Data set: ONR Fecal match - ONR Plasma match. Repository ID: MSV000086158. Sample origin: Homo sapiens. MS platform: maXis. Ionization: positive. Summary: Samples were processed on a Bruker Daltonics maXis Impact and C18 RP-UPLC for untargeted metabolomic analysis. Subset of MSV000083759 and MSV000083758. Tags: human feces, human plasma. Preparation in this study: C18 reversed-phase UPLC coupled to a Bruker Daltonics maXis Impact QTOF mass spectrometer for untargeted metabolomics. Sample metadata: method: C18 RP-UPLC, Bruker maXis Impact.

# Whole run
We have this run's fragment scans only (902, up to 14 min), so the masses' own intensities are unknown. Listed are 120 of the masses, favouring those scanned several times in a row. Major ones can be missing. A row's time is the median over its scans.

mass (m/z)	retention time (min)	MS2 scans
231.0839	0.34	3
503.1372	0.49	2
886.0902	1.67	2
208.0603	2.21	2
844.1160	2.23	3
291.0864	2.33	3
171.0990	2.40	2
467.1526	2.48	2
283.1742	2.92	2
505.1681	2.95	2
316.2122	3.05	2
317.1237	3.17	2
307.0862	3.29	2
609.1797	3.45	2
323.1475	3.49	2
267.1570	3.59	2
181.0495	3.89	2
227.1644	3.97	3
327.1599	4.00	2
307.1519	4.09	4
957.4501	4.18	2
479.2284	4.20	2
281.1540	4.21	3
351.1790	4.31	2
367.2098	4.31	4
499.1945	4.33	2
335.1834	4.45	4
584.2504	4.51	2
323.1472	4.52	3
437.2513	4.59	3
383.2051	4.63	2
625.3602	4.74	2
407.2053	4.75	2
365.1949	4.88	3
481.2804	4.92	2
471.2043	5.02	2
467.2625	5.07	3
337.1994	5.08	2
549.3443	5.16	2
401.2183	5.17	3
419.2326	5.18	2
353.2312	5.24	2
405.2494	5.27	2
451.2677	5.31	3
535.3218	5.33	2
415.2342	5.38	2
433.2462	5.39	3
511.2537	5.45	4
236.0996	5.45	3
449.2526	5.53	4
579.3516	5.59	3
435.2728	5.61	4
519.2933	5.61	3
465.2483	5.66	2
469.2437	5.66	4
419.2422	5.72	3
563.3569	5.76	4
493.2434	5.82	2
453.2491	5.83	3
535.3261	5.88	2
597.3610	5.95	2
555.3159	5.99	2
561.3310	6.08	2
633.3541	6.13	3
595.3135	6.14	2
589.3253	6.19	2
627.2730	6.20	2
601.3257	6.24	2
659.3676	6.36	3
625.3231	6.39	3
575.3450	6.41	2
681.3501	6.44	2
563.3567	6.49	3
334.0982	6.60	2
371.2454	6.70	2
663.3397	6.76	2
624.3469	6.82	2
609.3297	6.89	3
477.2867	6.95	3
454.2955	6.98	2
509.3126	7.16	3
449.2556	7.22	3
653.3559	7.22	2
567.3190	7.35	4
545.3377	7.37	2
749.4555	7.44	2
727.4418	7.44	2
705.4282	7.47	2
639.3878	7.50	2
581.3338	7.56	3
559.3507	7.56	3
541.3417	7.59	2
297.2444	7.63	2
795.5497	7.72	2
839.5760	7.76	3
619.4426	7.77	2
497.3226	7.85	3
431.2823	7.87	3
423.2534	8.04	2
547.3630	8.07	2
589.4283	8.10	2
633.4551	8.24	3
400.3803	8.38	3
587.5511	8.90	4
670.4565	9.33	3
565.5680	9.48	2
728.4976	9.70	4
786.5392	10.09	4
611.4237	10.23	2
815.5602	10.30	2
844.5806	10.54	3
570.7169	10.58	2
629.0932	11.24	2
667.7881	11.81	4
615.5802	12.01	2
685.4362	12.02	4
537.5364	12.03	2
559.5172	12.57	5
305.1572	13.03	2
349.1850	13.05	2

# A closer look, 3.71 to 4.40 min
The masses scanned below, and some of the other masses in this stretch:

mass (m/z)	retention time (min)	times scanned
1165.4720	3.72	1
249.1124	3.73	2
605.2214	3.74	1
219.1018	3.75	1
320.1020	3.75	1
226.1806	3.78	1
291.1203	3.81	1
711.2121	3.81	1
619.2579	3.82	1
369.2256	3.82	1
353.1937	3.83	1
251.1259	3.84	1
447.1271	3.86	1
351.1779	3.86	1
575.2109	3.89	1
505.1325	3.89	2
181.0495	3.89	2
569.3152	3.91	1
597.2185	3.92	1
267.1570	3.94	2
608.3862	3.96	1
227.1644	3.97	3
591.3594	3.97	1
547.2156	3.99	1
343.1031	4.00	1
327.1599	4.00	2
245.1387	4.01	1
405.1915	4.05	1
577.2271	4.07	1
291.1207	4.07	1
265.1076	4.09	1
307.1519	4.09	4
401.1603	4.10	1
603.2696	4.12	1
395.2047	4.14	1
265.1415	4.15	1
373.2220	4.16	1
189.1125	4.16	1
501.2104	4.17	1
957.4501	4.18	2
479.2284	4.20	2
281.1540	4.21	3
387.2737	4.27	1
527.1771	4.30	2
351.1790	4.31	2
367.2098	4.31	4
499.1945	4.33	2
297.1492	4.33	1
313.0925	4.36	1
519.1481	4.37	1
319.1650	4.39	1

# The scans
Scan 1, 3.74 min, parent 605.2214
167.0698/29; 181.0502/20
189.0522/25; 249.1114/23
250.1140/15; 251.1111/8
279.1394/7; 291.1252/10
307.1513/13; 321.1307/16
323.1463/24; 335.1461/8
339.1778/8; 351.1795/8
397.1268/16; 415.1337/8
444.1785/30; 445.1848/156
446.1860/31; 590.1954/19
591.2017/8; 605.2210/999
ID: [M+Na]+ of C28H38O13; a weak lead is Lyoniresinol 9'-glucoside, COc1cc(C2c3c(cc(OC)c(O)c3OC)CC(CO)C2COC2OC(CO)C(O)C(O)C2O)cc(OC)c1O or something close to it.
Peaks: 167.0698 C9H11O3+ | 181.0502 C9H9O4+ | 189.0522 C9H10NaO3+ | 251.1111 C10H19O7+ | 279.1394 C19H19O2+ | 397.1268 C20H22NaO7+ | 415.1337 C20H24NaO8+ (loss of C8H14O5) | 605.2210 precursor

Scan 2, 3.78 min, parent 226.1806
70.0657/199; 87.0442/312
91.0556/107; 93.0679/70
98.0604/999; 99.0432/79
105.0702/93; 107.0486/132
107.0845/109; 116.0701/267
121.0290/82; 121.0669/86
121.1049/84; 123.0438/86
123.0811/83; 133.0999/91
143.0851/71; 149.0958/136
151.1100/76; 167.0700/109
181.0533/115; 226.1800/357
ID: Likely formula C13H23NO2 ([M+H]+, ion C13H24NO2+).
Peaks: 70.0657 C4H8N+ (loss of C9H16O2) | 87.0442 C4H7O2+ (loss of C9H17N) | 98.0604 C5H8NO+ (loss of C8H16O) | 99.0432 C5H7O2+ (loss of C8H17N) | 105.0702 C8H9+ | 107.0486 C7H7O+ | 107.0845 C8H11+ (loss of C5H13NO2) | 116.0701 C5H10NO2+ (loss of C8H14) | 123.0438 C7H7O2+ | 123.0811 C8H11O+ (loss of C5H13NO) | 133.0999 C10H13+ | 149.0958 C10H13O+ | 226.1800 precursor
Ranked candidates for C13H23NO2 [M+H]+: CC(C)(C)C1=CCN(CCCC(=O)O)CC1 (in silico) 0.11 | not listed 0.89

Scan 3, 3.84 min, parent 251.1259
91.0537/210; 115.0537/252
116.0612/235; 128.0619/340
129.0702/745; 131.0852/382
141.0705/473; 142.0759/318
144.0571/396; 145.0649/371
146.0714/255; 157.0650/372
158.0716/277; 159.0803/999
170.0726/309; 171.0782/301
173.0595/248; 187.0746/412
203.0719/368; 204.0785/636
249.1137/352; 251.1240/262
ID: By mass alone: 131.0852 C10H11+. Ranked ion formulas (unconfirmed): C14H19O4+ 0.38. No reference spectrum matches. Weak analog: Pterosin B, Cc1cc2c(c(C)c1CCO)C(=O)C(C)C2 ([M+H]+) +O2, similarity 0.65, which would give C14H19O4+.

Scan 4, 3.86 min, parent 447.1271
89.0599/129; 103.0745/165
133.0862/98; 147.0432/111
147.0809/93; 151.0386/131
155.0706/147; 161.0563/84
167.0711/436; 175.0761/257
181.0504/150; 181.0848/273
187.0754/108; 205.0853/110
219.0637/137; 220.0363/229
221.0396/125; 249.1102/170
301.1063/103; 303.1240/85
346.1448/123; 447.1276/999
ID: Ranked ion formulas (unconfirmed): C22H23O10+ 0.57. Top candidate: [M+H]+ of C22H22O10. If C22H23O10+: peaks explained: 303.1240 C17H19O5+, 301.1063 C17H17O5+, 249.1102 C14H17O4+, 219.0637 C12H11O4+, 205.0853 C12H13O3+, 187.0754 C12H11O2+, 181.0848 C10H13O3+, 181.0504 C9H9O4+, 175.0761 C11H11O2+, 167.0711 C9H11O3+, 155.0706 C8H11O3+, 151.0386 C8H7O3+, 147.0809 C10H11O+, 147.0432 C9H7O2+, 133.0862 C6H13O3+, 103.0745 C5H11O2+, 89.0599 C4H9O2+. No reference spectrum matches.

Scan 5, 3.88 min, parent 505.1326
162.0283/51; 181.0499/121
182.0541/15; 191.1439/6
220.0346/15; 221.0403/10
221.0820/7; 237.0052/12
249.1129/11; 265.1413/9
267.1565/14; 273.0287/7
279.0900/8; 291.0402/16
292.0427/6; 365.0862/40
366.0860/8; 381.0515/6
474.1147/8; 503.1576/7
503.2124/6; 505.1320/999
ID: Likely formula C22H26O12 ([M+Na]+, ion C22H26NaO12+).
Peaks: 181.0499 C9H9O4+ | 191.1439 C13H19O+ | 221.0403 C9H10NaO5+ | 221.0820 C12H13O4+ | 249.1129 C14H17O4+ | 505.1320 precursor
Ranked candidates for C22H26O12 [M+Na]+: COc1cc(OC2OC(COC(=O)c3cc(OC)c(O)c(OC)c3)C(O)C(O)C2O)ccc1O 0.24 | 4-Hydroxy-2-methoxyphenol 1-O-(6-O-syringoyl)glucoside, COc1cc(O)ccc1OC1OC(COC(=O)c2cc(OC)c(O)c(OC)c2)C(O)C(O)C1O 0.22 | not listed 0.54

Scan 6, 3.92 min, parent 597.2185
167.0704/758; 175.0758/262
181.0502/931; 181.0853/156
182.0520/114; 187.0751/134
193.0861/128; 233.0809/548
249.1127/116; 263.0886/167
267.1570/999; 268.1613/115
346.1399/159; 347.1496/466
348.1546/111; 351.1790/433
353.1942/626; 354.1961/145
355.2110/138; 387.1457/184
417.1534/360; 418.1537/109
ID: Likely formula C28H36O14 ([M+H]+, ion C28H37O14+).
Peaks: 167.0704 C9H11O3+ | 175.0758 C11H11O2+ | 181.0502 C9H9O4+ | 181.0853 C10H13O3+ | 187.0751 C12H11O2+ | 193.0861 C11H13O3+ | 233.0809 C13H13O4+ | 249.1127 C14H17O4+ | 267.1570 C15H23O4+ | 347.1496 C19H23O6+ | 351.1790 C19H27O6+ | 353.1942 C19H29O6+ | 355.2110 C19H31O6+ | 387.1457 C21H23O7+ | 417.1534 C22H25O8+ (loss of C6H12O6)
Ranked candidates for C28H36O14 [M+H]+: COc1cc(C(=O)C2COC(c3cc(OC)c(O)c(OC)c3)C2COC2OC(CO)C(O)C(O)C2O)cc(OC)c1O 0.10 | COc1cc(C(=O)C2COC(c3cc(OC)c(OC4OC(CO)C(O)C(O)C4O)c(OC)c3)C2CO)cc(OC)c1O 0.04 | not listed 0.86

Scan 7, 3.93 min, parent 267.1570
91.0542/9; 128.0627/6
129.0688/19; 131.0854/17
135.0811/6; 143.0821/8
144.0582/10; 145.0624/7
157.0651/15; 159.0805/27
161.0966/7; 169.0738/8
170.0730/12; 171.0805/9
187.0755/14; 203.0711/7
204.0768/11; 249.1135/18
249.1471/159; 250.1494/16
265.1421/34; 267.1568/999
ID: Likely formula C13H24O4 ([M+Na]+, ion C13H24NaO4+).
Peaks: 91.0542 C7H7+ | 129.0688 C10H9+ | 131.0854 C10H11+ | 161.0966 C11H13O+ | 249.1471 C13H22NaO3+ (loss of H2O) | 267.1568 precursor
Ranked candidates for C13H24O4 [M+Na]+: Brassylic acid, O=C(O)CCCCCCCCCCCC(=O)O 0.28 | not listed 0.72

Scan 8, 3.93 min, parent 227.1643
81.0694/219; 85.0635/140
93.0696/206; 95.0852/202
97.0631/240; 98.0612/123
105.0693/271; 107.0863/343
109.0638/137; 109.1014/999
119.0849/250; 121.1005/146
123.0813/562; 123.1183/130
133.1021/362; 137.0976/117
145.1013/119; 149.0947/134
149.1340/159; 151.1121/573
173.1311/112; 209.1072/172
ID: Likely formula C13H22O3 ([M+H]+, ion C13H23O3+).
Peaks: 81.0694 C6H9+ (loss of C7H14O3) | 85.0635 C5H9O+ (loss of C8H14O2) | 93.0696 C7H9+ (loss of C6H14O3) | 95.0852 C7H11+ (loss of C6H12O3) | 105.0693 C8H9+ | 107.0863 C8H11+ (loss of C5H12O3) | 109.0638 C7H9O+ (loss of C6H14O2) | 109.1014 C8H13+ (loss of C5H10O3) | 119.0849 C9H11+ | 121.1005 C9H13+ (loss of C4H10O3) | 123.0813 C8H11O+ (loss of C5H12O2) | 133.1021 C10H13+ | 145.1013 C11H13+ | 149.0947 C10H13O+ | 151.1121 C10H15O+ (loss of C3H8O2) | 173.1311 C13H17+ (loss of 3 H2O)

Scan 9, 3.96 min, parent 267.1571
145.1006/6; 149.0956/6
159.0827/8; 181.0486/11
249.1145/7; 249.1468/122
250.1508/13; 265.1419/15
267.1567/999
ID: [M+Na]+ of C13H24O4; a weak lead is Brassylic acid, O=C(O)CCCCCCCCCCCC(=O)O or something close to it.
Peaks: 145.1006 C11H13+ | 149.0956 C10H13O+ | 249.1468 C13H22NaO3+ (loss of H2O) | 267.1567 precursor
Ranked candidates for C13H24O4 [M+Na]+: Brassylic acid, O=C(O)CCCCCCCCCCCC(=O)O 0.40 | 7-Megastigmene-3,5,6,9-tetraol, CC(O)C=CC1(O)C(C)(C)CC(O)CC1(C)O 0.03 | not listed 0.57

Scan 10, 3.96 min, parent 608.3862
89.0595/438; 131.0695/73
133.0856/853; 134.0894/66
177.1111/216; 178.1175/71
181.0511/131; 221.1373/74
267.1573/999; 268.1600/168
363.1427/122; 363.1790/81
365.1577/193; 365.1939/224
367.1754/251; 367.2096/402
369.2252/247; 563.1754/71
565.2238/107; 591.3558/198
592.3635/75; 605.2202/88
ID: [M+NH4]+ of C26H54O14; best candidate, uncertain: HO-PEG13-OH, OCCOCCOCCOCCOCCOCCOCCOCCOCCOCCOCCOCCOCCO.
Peaks: 89.0595 C4H9O2+ | 131.0695 C6H11O3+ | 133.0856 C6H13O3+ | 177.1111 C8H17O4+ | 221.1373 C10H21O5+ | 267.1573 C15H23O4+ | 591.3558 C26H55O14+ (loss of NH3)
Ranked candidates for C26H54O14 [M+NH4]+: HO-PEG13-OH, OCCOCCOCCOCCOCCOCCOCCOCCOCCOCCOCCOCCOCCO 0.58 | not listed 0.42

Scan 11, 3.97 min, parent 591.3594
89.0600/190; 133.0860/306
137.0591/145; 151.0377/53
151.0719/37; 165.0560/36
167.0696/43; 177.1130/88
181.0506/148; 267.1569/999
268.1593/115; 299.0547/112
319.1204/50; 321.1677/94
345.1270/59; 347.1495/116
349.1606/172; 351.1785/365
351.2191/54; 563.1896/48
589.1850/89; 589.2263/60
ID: Appears at about the same time as scan 10, and the two masses fit one molecule, C26H54O14, as [M+NH4]+ there and [M+H]+ here. [M+H]+ of C26H54O14; a weak lead is HO-PEG13-OH, OCCOCCOCCOCCOCCOCCOCCOCCOCCOCCOCCOCCOCCO or something close to it.
Peaks: 89.0600 C4H9O2+ | 133.0860 C6H13O3+ | 137.0591 C8H9O2+ | 151.0377 C8H7O3+ | 167.0696 C9H11O3+ | 177.1130 C8H17O4+ | 181.0506 C9H9O4+ | 267.1569 C15H23O4+ | 319.1204 C10H23O11+ | 321.1677 C18H25O5+
Ranked candidates for C26H54O14 [M+H]+: HO-PEG13-OH, OCCOCCOCCOCCOCCOCCOCCOCCOCCOCCOCCOCCOCCO 0.43 | not listed 0.57

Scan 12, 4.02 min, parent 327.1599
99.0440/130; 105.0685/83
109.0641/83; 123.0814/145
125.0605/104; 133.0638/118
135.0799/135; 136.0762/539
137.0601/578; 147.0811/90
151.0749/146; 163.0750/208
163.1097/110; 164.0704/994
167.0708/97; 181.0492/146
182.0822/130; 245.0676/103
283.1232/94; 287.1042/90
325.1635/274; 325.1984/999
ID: Ion formula C20H23O4+; adduct and structure open. Some main peaks are unassigned, so the spectrum may be mixed.

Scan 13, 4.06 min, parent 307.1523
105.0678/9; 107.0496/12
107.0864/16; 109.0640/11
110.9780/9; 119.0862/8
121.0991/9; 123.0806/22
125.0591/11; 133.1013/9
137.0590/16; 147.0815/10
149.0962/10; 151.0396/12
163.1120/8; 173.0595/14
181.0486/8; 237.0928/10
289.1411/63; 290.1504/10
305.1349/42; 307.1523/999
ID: Likely formula C15H24O5 ([M+Na]+, ion C15H24NaO5+). A better scan would help confirm this.
Peaks: 107.0496 C7H7O+ | 107.0864 C8H11+ | 109.0640 C7H9O+ (loss of C8H15NaO4) | 119.0862 C9H11+ (loss of C6H13NaO5) | 123.0806 C8H11O+ (loss of C7H13NaO4) | 125.0591 C7H9O2+ (loss of C8H15NaO3) | 133.1013 C10H13+ (loss of C5H11NaO5) | 137.0590 C8H9O2+ (loss of C7H15NaO3) | 147.0815 C10H11O+ | 149.0962 C10H13O+ (loss of C5H11NaO4) | 151.0396 C8H7O3+ | 163.1120 C11H15O+ (loss of C4H9NaO4) | 181.0486 C9H9O4+ | 289.1411 C15H22NaO4+ (loss of H2O) | 307.1523 precursor

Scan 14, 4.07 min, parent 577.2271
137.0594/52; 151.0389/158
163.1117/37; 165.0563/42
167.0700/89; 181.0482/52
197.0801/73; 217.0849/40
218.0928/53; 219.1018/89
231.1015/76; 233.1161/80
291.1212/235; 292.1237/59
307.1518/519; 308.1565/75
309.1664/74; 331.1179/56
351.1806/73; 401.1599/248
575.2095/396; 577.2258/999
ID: Best ion formula, uncertain: C27H38NaO12+. This spectrum alone may not be enough to confirm it.
Peaks: 137.0594 C8H9O2+ | 151.0389 C8H7O3+ | 163.1117 C11H15O+ | 167.0700 C9H11O3+ | 197.0801 C10H13O4+ | 219.1018 C13H15O3+ | 231.1015 C14H15O3+ | 309.1664 C15H26NaO5+ | 331.1179 C18H19O6+ | 351.1806 C19H27O6+ | 577.2258 precursor
Ranked candidates for C27H38O12 [M+Na]+: Ssioriside, COc1cc(CC(CO)C(COC2OCC(O)C(O)C2O)Cc2cc(OC)c(O)c(OC)c2)cc(OC)c1O 0.21 | not listed 0.79

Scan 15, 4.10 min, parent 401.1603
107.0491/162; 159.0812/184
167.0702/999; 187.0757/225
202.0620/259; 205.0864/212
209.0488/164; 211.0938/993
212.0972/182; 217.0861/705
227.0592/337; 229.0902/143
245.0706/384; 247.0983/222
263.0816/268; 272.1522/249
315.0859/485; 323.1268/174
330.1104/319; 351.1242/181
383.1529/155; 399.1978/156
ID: [M+H-H2O]+ of C22H26O8; a weak lead is syringaresinol, COc1cc(C2OCC3C(c4cc(OC)c(O)c(OC)c4)OCC23)cc(OC)c1O or something close to it. This ion alone may not settle the call.
Peaks: 107.0491 C7H7O+ | 159.0812 C11H11O+ | 167.0702 C9H11O3+ | 187.0757 C12H11O2+ | 205.0864 C12H13O3+ (loss of C10H12O4) | 217.0861 C13H13O3+ (loss of C9H12O4) | 247.0983 C14H15O4+ (loss of C8H10O3) | 315.0859 C17H15O6+ (loss of C5H10O) | 323.1268 C20H19O4+ (loss of C2H6O3) | 351.1242 C21H19O5+

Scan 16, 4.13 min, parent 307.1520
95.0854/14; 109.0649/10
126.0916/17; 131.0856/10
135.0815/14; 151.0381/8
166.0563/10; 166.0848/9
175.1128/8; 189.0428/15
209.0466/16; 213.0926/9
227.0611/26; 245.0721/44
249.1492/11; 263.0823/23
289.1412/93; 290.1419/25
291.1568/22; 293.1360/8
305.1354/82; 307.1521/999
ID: Likely formula C15H24O5 ([M+Na]+, ion C15H24NaO5+).

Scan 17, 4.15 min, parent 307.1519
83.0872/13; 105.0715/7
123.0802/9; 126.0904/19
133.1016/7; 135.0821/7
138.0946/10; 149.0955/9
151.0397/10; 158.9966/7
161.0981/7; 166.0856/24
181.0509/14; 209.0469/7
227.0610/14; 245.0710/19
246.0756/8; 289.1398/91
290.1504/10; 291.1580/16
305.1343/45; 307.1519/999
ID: Likely formula C15H24O5 ([M+Na]+, ion C15H24NaO5+).

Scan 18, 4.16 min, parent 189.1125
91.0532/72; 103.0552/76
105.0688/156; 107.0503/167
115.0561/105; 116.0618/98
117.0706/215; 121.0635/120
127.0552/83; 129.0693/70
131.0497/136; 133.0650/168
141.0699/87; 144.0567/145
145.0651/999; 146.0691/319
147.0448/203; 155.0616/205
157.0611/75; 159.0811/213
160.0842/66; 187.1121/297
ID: No confident formula. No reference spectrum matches.

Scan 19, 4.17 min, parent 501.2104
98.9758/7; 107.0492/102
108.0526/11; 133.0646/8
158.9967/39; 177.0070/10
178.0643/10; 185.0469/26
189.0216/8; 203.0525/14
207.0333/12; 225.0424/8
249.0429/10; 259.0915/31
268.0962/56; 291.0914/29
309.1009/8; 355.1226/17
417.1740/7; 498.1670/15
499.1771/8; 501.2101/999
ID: [M+Na]+ of C25H34O9; a weak lead is OCC1OC(OC(CCc2ccc(O)cc2)CC(O)CCc2ccc(O)cc2)C(O)C(O)C1O or something close to it.

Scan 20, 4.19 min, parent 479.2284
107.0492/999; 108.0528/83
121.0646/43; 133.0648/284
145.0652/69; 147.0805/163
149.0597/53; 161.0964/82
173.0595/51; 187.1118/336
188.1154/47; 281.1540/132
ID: Appears at about the same time as scan 19, and the two masses fit one molecule, C25H34O9, as [M+Na]+ there and [M+H]+ here. [M+H]+ of C25H34O9; a weak lead is OCC1OC(OC(CCc2ccc(O)cc2)CC(O)CCc2ccc(O)cc2)C(O)C(O)C1O or something close to it.
Peaks: 107.0492 C7H7O+ | 121.0646 C8H9O+ | 133.0648 C9H9O+ | 145.0652 C10H9O+ | 147.0805 C10H11O+ | 149.0597 C9H9O2+ | 161.0964 C11H13O+ | 173.0595 C11H9O2+ | 187.1118 C13H15O+ | 281.1540 C19H21O2+ (loss of C6H14O7)

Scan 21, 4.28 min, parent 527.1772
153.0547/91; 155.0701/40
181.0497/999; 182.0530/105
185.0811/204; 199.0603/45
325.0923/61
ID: [M+H]+ of C24H30O13; a weak lead is COc1cc(C(=O)OCC2OC(Oc3cc(OC)c(OC)c(OC)c3)C(O)C(O)C2O)cc(OC)c1O or something close to it.
Peaks: 153.0547 C8H9O3+ | 181.0497 C9H9O4+ | 185.0811 C9H13O4+ | 199.0603 C9H11O5+ | 325.0923 C15H17O8+
Ranked candidates for C24H30O13 [M+H]+: COc1cc(C(=O)OCC2OC(Oc3cc(OC)c(OC)c(OC)c3)C(O)C(O)C2O)cc(OC)c1O 0.12 | COc1cc(OC)c(OC2OC(COC(=O)c3cc(OC)c(O)c(OC)c3)C(O)C(O)C2O)c(OC)c1 (in silico) 0.04 | not listed 0.84

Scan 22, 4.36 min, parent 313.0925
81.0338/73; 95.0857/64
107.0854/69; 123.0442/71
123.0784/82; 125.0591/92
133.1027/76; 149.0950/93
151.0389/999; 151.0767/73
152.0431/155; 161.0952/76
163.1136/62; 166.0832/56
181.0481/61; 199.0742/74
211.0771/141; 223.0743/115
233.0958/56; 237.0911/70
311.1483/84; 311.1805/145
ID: Precursor loses C6H10O5 to 151.0389. By mass alone: 107.0854 C8H11+, 95.0857 C7H11+. No confident formula. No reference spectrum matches.

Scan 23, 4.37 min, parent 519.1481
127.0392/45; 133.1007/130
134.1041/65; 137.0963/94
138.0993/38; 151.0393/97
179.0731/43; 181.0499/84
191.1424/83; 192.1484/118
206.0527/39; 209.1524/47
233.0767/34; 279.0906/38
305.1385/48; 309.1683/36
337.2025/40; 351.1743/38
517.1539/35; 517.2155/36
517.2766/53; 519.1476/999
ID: By mass alone: 133.1007 C10H13+. No confident formula. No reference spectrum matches.

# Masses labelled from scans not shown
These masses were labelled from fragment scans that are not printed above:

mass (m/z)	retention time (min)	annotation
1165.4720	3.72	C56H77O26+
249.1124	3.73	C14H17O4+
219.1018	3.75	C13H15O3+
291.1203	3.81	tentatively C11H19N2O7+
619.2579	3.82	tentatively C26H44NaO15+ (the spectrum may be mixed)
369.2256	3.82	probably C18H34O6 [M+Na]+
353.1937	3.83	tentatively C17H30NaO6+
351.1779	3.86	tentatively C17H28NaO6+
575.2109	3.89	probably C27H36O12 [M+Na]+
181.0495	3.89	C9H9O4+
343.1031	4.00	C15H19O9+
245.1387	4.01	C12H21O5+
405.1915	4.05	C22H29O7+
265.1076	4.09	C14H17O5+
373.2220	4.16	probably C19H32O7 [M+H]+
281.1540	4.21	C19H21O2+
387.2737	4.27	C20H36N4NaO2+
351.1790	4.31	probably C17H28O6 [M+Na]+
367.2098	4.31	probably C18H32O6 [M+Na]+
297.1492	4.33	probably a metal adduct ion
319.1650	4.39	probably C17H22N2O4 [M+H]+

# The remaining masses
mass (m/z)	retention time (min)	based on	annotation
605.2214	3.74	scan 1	tentatively Lyoniresinol 9'-glucoside or an isomer, C28H38O13 [M+Na]+
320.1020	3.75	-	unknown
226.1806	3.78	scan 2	probably C13H23NO2 [M+H]+
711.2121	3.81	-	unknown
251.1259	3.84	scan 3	unknown
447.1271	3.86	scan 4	unknown
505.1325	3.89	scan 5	probably C22H26O12 [M+Na]+
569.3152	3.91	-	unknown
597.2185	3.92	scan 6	probably C28H36O14 [M+H]+
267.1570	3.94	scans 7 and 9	tentatively Brassylic acid or an isomer, C13H24O4 [M+Na]+, usually a lab contaminant
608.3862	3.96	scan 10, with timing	probably [M+NH4]+ of the molecule that gives 591.3594 (tentatively HO-PEG13-OH or an isomer), usually a lab contaminant
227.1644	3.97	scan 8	probably C13H22O3 [M+H]+
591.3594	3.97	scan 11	tentatively HO-PEG13-OH or an isomer, C26H54O14 [M+H]+, usually a lab contaminant
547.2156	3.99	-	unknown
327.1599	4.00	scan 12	probably C20H23O4+ (the spectrum may be mixed)
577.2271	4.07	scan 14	tentatively C27H38NaO12+
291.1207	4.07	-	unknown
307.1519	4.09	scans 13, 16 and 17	probably C15H24O5 [M+Na]+
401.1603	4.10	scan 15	tentatively syringaresinol or an isomer, C22H26O8 [M+H-H2O]+
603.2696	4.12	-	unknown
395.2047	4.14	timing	probably [M+Na]+ of the molecule that gives 373.2220 (C19H32O7)
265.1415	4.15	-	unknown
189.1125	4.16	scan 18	unknown
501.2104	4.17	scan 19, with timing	probably [M+Na]+ of the molecule that gives 479.2284 (C25H34O9)
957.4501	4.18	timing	probably [2M+H]+ of the molecule that gives 479.2284 (C25H34O9)
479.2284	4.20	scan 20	tentatively OCC1OC(OC(CCc2ccc(O)cc2)CC(O)CCc2ccc(O)cc2)C(O)C(O)C1O or an isomer, C25H34O9 [M+H]+
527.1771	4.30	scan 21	tentatively COc1cc(C(=O)OCC2OC(Oc3cc(OC)c(OC)c(OC)c3)C(O)C(O)C2O)cc(OC)c1O or an isomer, C24H30O13 [M+H]+
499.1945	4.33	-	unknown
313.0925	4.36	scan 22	unknown
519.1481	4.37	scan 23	unknown

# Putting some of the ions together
- At 3.97 min, 2 masses probably come from one molecule, tentatively HO-PEG13-OH or an isomer (C26H54O14), usually a lab contaminant: 591.3594 [M+H]+ and 608.3862 [M+NH4]+.
- At 4.16 min, 2 masses probably come from one molecule, C19H32O7: 373.2220 [M+H]+ and 395.2047 [M+Na]+.
- At 4.20 min, 3 masses probably come from one molecule, tentatively OCC1OC(OC(CCc2ccc(O)cc2)CC(O)CCc2ccc(O)cc2)C(O)C(O)C1O or an isomer (C25H34O9): 479.2284 [M+H]+, 501.2104 [M+Na]+ and 957.4501 [2M+H]+.